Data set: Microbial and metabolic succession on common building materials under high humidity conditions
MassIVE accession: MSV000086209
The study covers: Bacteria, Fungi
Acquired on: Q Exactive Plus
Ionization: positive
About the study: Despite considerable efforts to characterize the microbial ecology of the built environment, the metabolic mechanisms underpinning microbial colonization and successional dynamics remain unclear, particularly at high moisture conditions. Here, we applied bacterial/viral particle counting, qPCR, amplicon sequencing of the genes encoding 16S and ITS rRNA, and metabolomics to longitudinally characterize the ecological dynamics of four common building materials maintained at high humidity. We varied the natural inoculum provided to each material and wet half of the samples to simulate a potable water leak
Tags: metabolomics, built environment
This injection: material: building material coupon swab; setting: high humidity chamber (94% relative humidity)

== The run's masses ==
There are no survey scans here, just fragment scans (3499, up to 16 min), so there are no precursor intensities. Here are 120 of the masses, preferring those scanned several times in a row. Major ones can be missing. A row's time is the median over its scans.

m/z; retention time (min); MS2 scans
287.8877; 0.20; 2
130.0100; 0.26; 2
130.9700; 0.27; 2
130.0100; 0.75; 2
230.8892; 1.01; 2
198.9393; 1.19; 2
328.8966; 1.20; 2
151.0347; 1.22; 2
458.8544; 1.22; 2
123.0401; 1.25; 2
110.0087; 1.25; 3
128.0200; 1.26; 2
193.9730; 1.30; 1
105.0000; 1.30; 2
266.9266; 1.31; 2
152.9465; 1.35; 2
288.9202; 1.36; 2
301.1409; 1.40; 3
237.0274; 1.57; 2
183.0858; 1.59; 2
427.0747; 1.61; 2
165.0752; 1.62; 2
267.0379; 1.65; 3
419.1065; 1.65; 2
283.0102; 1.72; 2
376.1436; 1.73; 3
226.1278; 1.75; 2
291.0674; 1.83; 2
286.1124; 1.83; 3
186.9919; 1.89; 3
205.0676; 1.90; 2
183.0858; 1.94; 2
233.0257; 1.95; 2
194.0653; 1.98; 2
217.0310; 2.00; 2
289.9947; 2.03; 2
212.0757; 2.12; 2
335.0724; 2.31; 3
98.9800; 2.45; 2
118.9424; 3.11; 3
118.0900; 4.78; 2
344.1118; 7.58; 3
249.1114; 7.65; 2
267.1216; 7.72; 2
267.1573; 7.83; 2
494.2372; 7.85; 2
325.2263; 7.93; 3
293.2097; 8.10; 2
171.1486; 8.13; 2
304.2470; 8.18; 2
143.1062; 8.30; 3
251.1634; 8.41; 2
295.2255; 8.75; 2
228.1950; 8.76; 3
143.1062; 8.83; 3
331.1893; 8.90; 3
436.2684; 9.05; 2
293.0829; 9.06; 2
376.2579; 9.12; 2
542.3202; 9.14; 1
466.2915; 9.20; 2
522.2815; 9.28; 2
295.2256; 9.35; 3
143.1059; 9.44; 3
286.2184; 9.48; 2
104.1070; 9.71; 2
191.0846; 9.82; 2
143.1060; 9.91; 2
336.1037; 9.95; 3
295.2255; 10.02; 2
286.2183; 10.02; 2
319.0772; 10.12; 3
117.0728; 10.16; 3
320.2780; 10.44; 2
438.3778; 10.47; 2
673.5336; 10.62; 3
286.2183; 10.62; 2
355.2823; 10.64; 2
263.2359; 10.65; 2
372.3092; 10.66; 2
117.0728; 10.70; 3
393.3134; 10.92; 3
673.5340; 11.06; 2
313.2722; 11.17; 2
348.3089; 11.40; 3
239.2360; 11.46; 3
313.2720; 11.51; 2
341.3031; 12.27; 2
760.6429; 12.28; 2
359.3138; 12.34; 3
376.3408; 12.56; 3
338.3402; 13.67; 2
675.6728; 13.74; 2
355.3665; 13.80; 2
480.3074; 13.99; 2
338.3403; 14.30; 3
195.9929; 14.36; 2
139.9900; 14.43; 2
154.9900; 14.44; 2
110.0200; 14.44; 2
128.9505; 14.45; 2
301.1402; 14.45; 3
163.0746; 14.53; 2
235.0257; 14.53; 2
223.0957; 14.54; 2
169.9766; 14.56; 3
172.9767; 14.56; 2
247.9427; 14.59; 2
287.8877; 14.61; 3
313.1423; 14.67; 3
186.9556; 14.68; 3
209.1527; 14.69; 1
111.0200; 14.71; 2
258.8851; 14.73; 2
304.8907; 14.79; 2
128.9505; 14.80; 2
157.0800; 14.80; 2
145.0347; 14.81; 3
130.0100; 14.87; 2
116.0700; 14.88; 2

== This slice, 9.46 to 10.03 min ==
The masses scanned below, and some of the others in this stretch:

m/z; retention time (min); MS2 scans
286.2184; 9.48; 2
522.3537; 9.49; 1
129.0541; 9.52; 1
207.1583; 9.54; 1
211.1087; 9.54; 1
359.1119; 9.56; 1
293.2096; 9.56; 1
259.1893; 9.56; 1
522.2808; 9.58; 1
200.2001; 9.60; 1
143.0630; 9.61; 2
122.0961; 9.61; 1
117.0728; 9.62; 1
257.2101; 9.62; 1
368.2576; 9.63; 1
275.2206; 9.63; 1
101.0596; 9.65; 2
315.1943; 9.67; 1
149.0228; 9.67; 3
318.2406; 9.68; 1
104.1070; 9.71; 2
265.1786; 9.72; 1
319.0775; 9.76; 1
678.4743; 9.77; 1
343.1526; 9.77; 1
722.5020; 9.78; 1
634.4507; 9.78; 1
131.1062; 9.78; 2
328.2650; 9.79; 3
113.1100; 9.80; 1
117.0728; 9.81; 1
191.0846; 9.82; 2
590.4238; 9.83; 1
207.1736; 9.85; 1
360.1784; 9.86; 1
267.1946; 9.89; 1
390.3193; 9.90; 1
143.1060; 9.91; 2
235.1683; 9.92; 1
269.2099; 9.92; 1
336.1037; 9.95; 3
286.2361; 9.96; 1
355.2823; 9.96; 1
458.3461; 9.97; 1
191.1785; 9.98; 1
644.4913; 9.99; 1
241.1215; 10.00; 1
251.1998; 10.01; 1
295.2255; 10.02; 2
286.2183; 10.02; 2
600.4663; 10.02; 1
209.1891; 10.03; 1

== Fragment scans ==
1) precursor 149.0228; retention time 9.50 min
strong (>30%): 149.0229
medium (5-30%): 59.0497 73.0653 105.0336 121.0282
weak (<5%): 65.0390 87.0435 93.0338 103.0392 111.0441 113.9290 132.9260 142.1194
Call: Composition C8H5O3+; not identified further.

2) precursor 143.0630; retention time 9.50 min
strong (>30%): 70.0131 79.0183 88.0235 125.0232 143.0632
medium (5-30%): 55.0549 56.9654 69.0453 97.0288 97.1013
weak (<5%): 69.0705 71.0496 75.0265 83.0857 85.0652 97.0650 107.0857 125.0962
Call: Best ion formula, uncertain: C6H11N2S+. This spectrum alone may not be enough to confirm it. Some main peaks are unassigned, so the spectrum may be mixed.

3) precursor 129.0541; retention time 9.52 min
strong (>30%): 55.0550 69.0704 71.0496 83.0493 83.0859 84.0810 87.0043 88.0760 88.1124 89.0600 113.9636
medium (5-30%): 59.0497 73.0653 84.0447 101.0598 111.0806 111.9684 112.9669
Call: Precursor loses CO to 101.0598, CH2O2 to 83.0493, C2H2O3 to 55.0550. Fragments with one fitting formula: 101.0598 C5H9O2+, 89.0600 C4H9O2+, 84.0447 C4H6NO+, 83.0493 C5H7O+, 73.0653 C4H9O+, 71.0496 C4H7O+, 69.0704 C5H9+, 59.0497 C3H7O+, 55.0550 C4H7+.

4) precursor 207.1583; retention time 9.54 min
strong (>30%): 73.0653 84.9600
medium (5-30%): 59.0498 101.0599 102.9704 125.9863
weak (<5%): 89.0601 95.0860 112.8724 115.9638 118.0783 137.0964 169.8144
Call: Ion C10H23O4+, likely [M+H]+ of C10H22O4; structure open. (p = 0.89). Likely class: Organooxygen compounds. A better scan would help confirm this.
Peaks: 59.0498 C3H7O+; 73.0653 C4H9O+; 101.0599 C5H9O2+
Structure candidates for C10H22O4 [M+H]+, most likely first: COCC(C)OCC(C)OCC(C)O: 39%; 2-[2-(2-methoxypropoxy)propoxy]propan-1-ol, COC(C)COC(C)COC(C)CO: 9%; 2-[1-(1-methoxypropan-2-yloxy)propan-2-yloxy]propan-1-ol, COCC(C)OCC(C)OC(C)CO: 3%; 1-[1-(2-methoxypropoxy)propan-2-yloxy]propan-2-ol, COC(C)COCC(C)OCC(C)O: 3%; something else: 46%

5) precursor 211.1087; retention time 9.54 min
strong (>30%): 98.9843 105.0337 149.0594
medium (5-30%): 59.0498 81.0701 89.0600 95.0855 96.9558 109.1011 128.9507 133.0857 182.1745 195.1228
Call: Ion C8H20O4P+, likely [M+H]+ of C8H19O4P; structure open.

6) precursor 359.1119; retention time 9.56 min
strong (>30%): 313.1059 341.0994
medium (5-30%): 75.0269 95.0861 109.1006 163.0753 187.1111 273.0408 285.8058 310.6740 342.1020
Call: Ion C19H19O7+, likely [M+H]+ of C19H18O7; structure open.

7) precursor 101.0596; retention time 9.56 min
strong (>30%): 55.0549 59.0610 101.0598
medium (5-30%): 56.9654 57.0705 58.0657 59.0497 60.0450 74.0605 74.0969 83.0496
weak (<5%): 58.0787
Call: Composition C5H9O2+; not identified further. Possibly formed in the source. Some main peaks are unassigned, so the spectrum may be mixed.

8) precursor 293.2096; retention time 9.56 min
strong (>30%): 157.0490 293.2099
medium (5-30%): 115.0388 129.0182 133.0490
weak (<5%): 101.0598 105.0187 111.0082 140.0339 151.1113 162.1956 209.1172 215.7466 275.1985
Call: Composition C18H29O3+; not identified further. A better scan would help confirm this. Some main peaks are unassigned, so the spectrum may be mixed.

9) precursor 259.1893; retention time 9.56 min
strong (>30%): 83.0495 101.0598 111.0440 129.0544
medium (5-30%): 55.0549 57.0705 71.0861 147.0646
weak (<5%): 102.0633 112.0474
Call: [M+H]+ of C14H26O4; probably Mono(2-ethylhexyl) adipate, CCCCC(CC)COC(=O)CCCCC(=O)O or a near isomer. (p = 0.83). Likely class: Fatty Acyls.
Peaks: 55.0549 C4H7+; 57.0705 C4H9+; 71.0861 C5H11+; 83.0495 C5H7O+; 101.0598 C5H9O2+; 111.0440 C6H7O2+; 129.0544 C6H9O3+; 147.0646 C6H11O4+
Structure candidates for C14H26O4 [M+H]+, most likely first: Mono(2-ethylhexyl) adipate, CCCCC(CC)COC(=O)CCCCC(=O)O: 40%; Diisobutyl adipate, CC(C)COC(=O)CCCCC(=O)OCC(C)C: 4%; something else: 56%

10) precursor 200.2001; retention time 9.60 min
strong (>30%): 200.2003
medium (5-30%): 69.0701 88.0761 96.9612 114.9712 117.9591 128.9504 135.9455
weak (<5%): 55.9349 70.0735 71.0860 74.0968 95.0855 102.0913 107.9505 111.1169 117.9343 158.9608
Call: Ion C12H26NO+, likely [M+H]+ of C12H25NO; structure open.

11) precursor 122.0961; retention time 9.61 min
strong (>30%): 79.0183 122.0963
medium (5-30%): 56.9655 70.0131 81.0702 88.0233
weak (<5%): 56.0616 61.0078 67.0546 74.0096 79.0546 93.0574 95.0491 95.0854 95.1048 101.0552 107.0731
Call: Composition C8H12N+; not identified further. A better scan would help confirm this.

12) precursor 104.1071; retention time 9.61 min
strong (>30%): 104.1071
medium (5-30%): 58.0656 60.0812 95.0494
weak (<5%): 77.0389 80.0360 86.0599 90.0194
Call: [M]+ of C5H14NO, probably Choline, C[N+](C)(C)CCO. (p = 0.85). Likely class: Organonitrogen compounds.
Peaks: 58.0656 C3H8N+ dimethyliminium; 60.0812 C3H10N+ protonated trimethylamine; 104.1071 C5H14NO+ precursor
Structure candidates for C5H14NO [M]+, most likely first: Choline, C[N+](C)(C)CCO: 85%; something else: 15%

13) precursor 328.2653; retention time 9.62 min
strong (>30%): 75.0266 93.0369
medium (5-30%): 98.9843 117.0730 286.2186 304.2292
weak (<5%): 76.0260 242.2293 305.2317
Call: Candidate ion formulas, none certain: C19H38NOS+ 0.50.

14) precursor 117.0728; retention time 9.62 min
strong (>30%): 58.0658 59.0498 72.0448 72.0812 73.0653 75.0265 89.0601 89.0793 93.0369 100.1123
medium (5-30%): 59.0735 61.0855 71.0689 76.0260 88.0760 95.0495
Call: Precursor loses CO to 89.0793, C3H6 to 75.0265.

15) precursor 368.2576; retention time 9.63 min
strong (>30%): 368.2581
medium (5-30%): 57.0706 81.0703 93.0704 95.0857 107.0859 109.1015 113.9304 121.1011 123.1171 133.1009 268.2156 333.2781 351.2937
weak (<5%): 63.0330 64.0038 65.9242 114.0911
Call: Best ion formula, uncertain: C24H34NO2+. (p = 0.74).
Peaks: 57.0706 C4H9+; 81.0703 C6H9+; 93.0704 C7H9+; 95.0857 C7H11+; 107.0859 C8H11+; 109.1015 C8H13+; 114.0911 C6H12NO+; 121.1011 C9H13+; 123.1171 C9H15+; 133.1009 C10H13+; 368.2581 C24H34NO2+ precursor
Structure candidates for C24H33NO2 [M+H]+, most likely first: CC12CCCCC1CCC1C2CCC2(CC#N)C(C3=CC(=O)OC3)CCC12: 8%; CC12CCCCC1CCC1C2CCC2(C)C(C3=C(C#N)C(=O)OC3)CCC12: 4%; something else: 88%

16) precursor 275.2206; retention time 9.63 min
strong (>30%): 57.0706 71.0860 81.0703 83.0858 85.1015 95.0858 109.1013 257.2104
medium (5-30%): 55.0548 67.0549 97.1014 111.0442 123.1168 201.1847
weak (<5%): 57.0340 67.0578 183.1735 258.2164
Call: Lipid MG 12:0 (C15H30O4, [M+H]+); chains and positions are not fixed. (p = 0.94).
Peaks: 55.0548 C4H7+; 57.0340 C3H5O+; 57.0706 C4H9+; 67.0549 C5H7+; 71.0860 C5H11+; 81.0703 C6H9+; 83.0858 C6H11+; 85.1015 C6H13+; 95.0858 C7H11+; 97.1014 C7H13+; 109.1013 C8H13+; 111.0442 C6H7O2+; 123.1168 C9H15+; 183.1735 C12H23O+ loss of C3H8O3; 201.1847 C12H25O2+ loss of C3H6O2; 257.2104 C15H29O3+ loss of H2O

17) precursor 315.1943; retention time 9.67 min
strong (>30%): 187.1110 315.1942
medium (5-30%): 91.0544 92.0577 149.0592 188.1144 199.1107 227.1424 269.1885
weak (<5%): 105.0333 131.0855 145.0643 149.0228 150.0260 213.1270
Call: Neutral formula C20H26O3 ([M+H]+); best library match 1,4a-dimethyl-9-oxo-7-propan-2-yl-3,4,10,10a-tetrahydro-2H-phenanthrene-1-carboxylic acid, SMILES c12ccc(C(C)C)cc1C(=O)CC1C(C)(C(=O)O)CCCC21C. Compound class: Prenol lipids.
Peaks: 131.0855 C10H11+; 145.0643 C10H9O+; 187.1110 C13H15O+; 213.1270 C15H17O+; 227.1424 C16H19O+ loss of C4H8O2; 315.1942 C20H27O3+ precursor

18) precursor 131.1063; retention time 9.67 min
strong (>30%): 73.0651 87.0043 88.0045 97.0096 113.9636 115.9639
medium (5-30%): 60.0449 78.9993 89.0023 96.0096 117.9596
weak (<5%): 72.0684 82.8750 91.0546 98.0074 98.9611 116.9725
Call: Ion C7H15O2+, likely [M+H]+ of C7H14O2; structure open. Some main peaks are unassigned, so the spectrum may be mixed.

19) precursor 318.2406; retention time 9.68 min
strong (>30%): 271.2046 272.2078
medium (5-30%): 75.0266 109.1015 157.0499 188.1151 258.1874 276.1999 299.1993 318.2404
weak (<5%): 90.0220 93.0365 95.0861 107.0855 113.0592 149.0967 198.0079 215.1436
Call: Composition C20H32NO2+; not identified further. A better scan would help confirm this. (p = 0.94).
Peaks: 95.0861 C7H11+; 109.1015 C8H13+; 149.0967 C10H13O+; 215.1436 C15H19O+; 271.2046 C19H27O+ loss of CH5NO; 318.2404 C20H32NO2+ precursor
Structure candidates for C20H28O2 [M+NH4]+, most likely first: dehydroabietic acid, CC(C)c1ccc2c(c1)CCC1C(C)(C(=O)O)CCCC21C: 18%; something else: 82%

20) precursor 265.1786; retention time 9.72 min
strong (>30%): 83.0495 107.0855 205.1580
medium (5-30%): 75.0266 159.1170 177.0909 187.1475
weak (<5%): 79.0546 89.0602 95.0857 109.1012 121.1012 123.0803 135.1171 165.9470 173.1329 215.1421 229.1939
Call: Composition C16H25O3+; not identified further. Possibly formed in the source. (p = 1.00).
Peaks: 79.0546 C6H7+; 83.0495 C5H7O+; 95.0857 C7H11+; 107.0855 C8H11+; 109.1012 C8H13+; 121.1012 C9H13+; 159.1170 C12H15+; 173.1329 C13H17+ loss of C3H8O3; 177.0909 C11H13O2+ loss of C5H12O; 187.1475 C14H19+ loss of C2H6O3; 205.1580 C14H21O+ loss of C2H4O2

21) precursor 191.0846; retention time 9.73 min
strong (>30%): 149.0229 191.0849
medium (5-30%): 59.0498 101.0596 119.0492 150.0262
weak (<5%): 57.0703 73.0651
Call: Fragments with one fitting formula: 101.0596 C5H9O2+, 73.0651 C4H9O+, 59.0498 C3H7O+.

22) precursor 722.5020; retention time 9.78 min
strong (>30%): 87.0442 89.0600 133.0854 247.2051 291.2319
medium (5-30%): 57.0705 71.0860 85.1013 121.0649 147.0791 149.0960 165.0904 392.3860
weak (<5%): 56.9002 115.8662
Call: Tentatively CCCCCCCCCc1ccc(OCCOCCOCCOCCOCCOCCOCCOCCOCCOCCOCCO)cc1 or a related isomer (C37H68O12, [M+NH4]+). (p = 0.52).
Peaks: 57.0705 C4H9+; 71.0860 C5H11+; 85.1013 C6H13+; 87.0442 C4H7O2+; 89.0600 C4H9O2+; 121.0649 C8H9O+; 133.0854 C6H13O3+; 149.0960 C10H13O+; 165.0904 C10H13O2+; 247.2051 C17H27O+; 291.2319 C19H31O2+
Structure candidates for C37H68O12 [M+NH4]+, most likely first: CCCCCCCCCc1ccc(OCCOCCOCCOCCOCCOCCOCCOCCOCCOCCOCCO)cc1: 37%; CCCCCCC(C)(C)c1ccc(OCCOCCOCCOCCOCCOCCOCCOCCOCCOCCOCCO)cc1: 11%; CCC(C)CCC(CC)c1ccc(OCCOCCOCCOCCOCCOCCOCCOCCOCCOCCOCCO)cc1: 6%; something else: 46%

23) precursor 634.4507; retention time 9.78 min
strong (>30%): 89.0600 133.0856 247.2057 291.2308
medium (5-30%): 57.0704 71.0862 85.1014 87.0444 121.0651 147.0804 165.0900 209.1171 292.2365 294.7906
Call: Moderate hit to Nonoxynol-9, CCCCCCCCCc1ccc(OCCOCCOCCOCCOCCOCCOCCOCCOCCO)cc1; C33H60O10 as [M+NH4]+. The formula is firmer than the structure. Belongs to Benzenoids > Phenol ethers.
Peaks: 57.0704 C4H9+; 71.0862 C5H11+; 85.1014 C6H13+; 87.0444 C4H7O2+; 89.0600 C4H9O2+; 121.0651 C8H9O+; 133.0856 C6H13O3+; 147.0804 C10H11O+; 165.0900 C10H13O2+; 209.1171 C12H17O3+; 247.2057 C17H27O+; 291.2308 C19H31O2+

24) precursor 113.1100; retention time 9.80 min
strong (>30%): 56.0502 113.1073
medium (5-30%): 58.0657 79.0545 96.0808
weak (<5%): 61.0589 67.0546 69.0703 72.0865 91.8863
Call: Fragments with one fitting formula: 56.0502 C3H6N+.

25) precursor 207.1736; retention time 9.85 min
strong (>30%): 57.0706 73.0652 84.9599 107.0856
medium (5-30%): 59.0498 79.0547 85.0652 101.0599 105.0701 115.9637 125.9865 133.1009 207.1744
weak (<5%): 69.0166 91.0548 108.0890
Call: Composition C14H23O+; not identified further. (p = 1.00).
Peaks: 57.0706 C4H9+; 59.0498 C3H7O+; 73.0652 C4H9O+; 79.0547 C6H7+; 85.0652 C5H9O+; 91.0548 C7H7+; 105.0701 C8H9+; 107.0856 C8H11+; 133.1009 C10H13+ loss of C4H10O; 207.1744 C14H23O+ precursor

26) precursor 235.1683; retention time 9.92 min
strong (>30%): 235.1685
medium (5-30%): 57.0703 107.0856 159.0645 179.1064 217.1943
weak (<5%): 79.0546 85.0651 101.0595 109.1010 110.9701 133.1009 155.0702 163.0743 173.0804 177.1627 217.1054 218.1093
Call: Ion C15H23O2+, likely [M+H]+ of C15H22O2; structure open. (p = 0.96).
Peaks: 57.0703 C4H9+; 79.0546 C6H7+; 85.0651 C5H9O+; 101.0595 C5H9O2+; 107.0856 C8H11+; 109.1010 C8H13+; 133.1009 C10H13+; 179.1064 C11H15O2+ loss of C4H8; 235.1685 C15H23O2+ precursor
Structure candidates for C15H22O2 [M+H]+, most likely first: 3,5-Ditert-butyl-4-hydroxybenzaldehyde, CC(C)(C)c1cc(C=O)cc(C(C)(C)C)c1O: 30%; 3,5-Di-tert-butylsalicylaldehyde, CC(C)(C)c1cc(C=O)c(O)c(C(C)(C)C)c1: 7%; something else: 63%

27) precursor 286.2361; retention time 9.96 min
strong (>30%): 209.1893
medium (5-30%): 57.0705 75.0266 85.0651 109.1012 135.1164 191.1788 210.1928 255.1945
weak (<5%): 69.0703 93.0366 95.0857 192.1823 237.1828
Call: Ion C16H32NO3+, likely [M+NH4]+ of C16H28O3; structure open. (p = 0.94).
Peaks: 57.0705 C4H9+; 85.0651 C5H9O+; 109.1012 C8H13+; 135.1164 C10H15+; 191.1788 C14H23+; 209.1893 C14H25O+ loss of C2H7NO2; 255.1945 C15H27O3+ loss of CH5N

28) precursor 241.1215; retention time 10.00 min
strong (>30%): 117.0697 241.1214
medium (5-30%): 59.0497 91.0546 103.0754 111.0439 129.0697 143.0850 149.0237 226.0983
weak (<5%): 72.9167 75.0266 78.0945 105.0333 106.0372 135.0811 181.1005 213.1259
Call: Composition C16H17O2+; not identified further. (p = 1.00).
Peaks: 59.0497 C3H7O+; 91.0546 C7H7+; 103.0754 C5H11O2+; 105.0333 C7H5O+; 111.0439 C6H7O2+; 117.0697 C9H9+; 129.0697 C10H9+; 135.0811 C9H11O+; 143.0850 C11H11+ loss of C5H6O2; 181.1005 C14H13+ loss of C2H4O2; 226.0983 C15H14O2+•; 241.1214 C16H17O2+ precursor

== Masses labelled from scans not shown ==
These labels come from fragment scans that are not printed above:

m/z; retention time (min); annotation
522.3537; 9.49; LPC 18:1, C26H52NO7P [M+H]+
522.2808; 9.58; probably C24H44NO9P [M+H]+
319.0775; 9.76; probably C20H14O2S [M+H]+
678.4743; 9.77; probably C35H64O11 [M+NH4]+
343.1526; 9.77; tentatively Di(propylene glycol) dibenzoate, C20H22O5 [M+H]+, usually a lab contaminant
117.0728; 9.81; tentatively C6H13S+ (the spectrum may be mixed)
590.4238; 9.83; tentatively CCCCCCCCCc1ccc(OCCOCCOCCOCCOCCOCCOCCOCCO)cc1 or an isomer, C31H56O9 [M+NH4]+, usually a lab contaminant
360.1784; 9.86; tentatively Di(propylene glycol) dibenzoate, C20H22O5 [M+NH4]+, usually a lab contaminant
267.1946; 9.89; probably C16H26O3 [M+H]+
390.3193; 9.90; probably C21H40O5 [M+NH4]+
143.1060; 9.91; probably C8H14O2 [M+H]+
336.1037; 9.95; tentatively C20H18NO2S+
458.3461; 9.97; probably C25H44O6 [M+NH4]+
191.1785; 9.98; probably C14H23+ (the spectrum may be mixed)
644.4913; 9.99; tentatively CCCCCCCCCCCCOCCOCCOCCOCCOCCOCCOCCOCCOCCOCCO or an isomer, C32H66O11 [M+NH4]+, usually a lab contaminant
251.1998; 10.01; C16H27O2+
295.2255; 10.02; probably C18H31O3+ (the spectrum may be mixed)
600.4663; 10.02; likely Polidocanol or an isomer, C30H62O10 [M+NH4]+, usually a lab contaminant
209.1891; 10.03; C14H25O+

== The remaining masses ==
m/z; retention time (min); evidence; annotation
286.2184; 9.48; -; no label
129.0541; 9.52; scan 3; no label
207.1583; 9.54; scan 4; probably C10H22O4 [M+H]+
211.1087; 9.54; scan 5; probably C8H19O4P [M+H]+
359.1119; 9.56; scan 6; probably C19H18O7 [M+H]+
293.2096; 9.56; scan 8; probably C18H29O3+ (the spectrum may be mixed)
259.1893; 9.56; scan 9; likely Mono(2-ethylhexyl) adipate or an isomer, C14H26O4 [M+H]+, usually a lab contaminant
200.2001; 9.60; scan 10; probably C12H25NO [M+H]+
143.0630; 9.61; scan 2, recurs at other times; tentatively C6H11N2S+ (the spectrum may be mixed) (perhaps background, or a peak's tail)
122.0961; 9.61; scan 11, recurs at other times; probably C8H12N+ (perhaps background, or a peak's tail)
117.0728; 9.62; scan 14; no label
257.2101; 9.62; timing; probably [M+H-H2O]+ of the molecule that gives 275.2206 (MG 12:0)
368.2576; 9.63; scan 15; tentatively C24H34NO2+
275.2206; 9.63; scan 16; MG 12:0, C15H30O4 [M+H]+
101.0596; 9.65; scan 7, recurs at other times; probably C5H9O2+ (the spectrum may be mixed) (perhaps background, or a peak's tail)
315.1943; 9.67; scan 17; putatively 1,4a-dimethyl-9-oxo-7-propan-2-yl-3,4,10,10a-tetrahydro-2H-phenanthrene-1-carboxylic acid, C20H26O3 [M+H]+
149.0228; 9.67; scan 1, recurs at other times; probably C8H5O3+ (perhaps background, or a peak's tail)
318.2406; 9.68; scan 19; probably C20H32NO2+
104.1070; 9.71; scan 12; likely Choline, C5H14NO [M]+
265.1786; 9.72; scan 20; C16H25O3+
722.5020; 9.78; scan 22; tentatively CCCCCCCCCc1ccc(OCCOCCOCCOCCOCCOCCOCCOCCOCCOCCOCCO)cc1 or an isomer, C37H68O12 [M+NH4]+, usually a lab contaminant
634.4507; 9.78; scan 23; tentatively Nonoxynol-9 or an isomer, C33H60O10 [M+NH4]+, usually a lab contaminant
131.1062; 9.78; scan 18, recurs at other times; probably C7H14O2 [M+H]+ (the spectrum may be mixed) (perhaps background, or a peak's tail)
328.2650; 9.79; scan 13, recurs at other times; no label (perhaps background, or a peak's tail)
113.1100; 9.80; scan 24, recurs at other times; no label (perhaps background, or a peak's tail)
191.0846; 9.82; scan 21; no label
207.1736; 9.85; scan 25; C14H23O+
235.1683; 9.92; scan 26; probably C15H22O2 [M+H]+
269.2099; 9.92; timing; probably [M+H]+ of the molecule that gives 286.2361 (C16H28O3)
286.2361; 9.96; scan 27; probably C16H28O3 [M+NH4]+
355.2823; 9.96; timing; probably [M+H-H2O]+ of the molecule that gives 390.3193 (C21H40O5)
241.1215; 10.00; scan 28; C16H17O2+
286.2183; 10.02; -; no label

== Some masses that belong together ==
- At 9.63 min, 2 masses probably come from one molecule, MG 12:0 (C15H30O4): 275.2206 [M+H]+ and 257.2101 [M+H-H2O]+.
- At 9.90 min, 2 masses probably come from one molecule, C21H40O5: 390.3193 [M+NH4]+ and 355.2823 [M+H-H2O]+.
- At 9.96 min, 2 masses probably come from one molecule, C16H28O3: 286.2361 [M+NH4]+ and 269.2099 [M+H]+.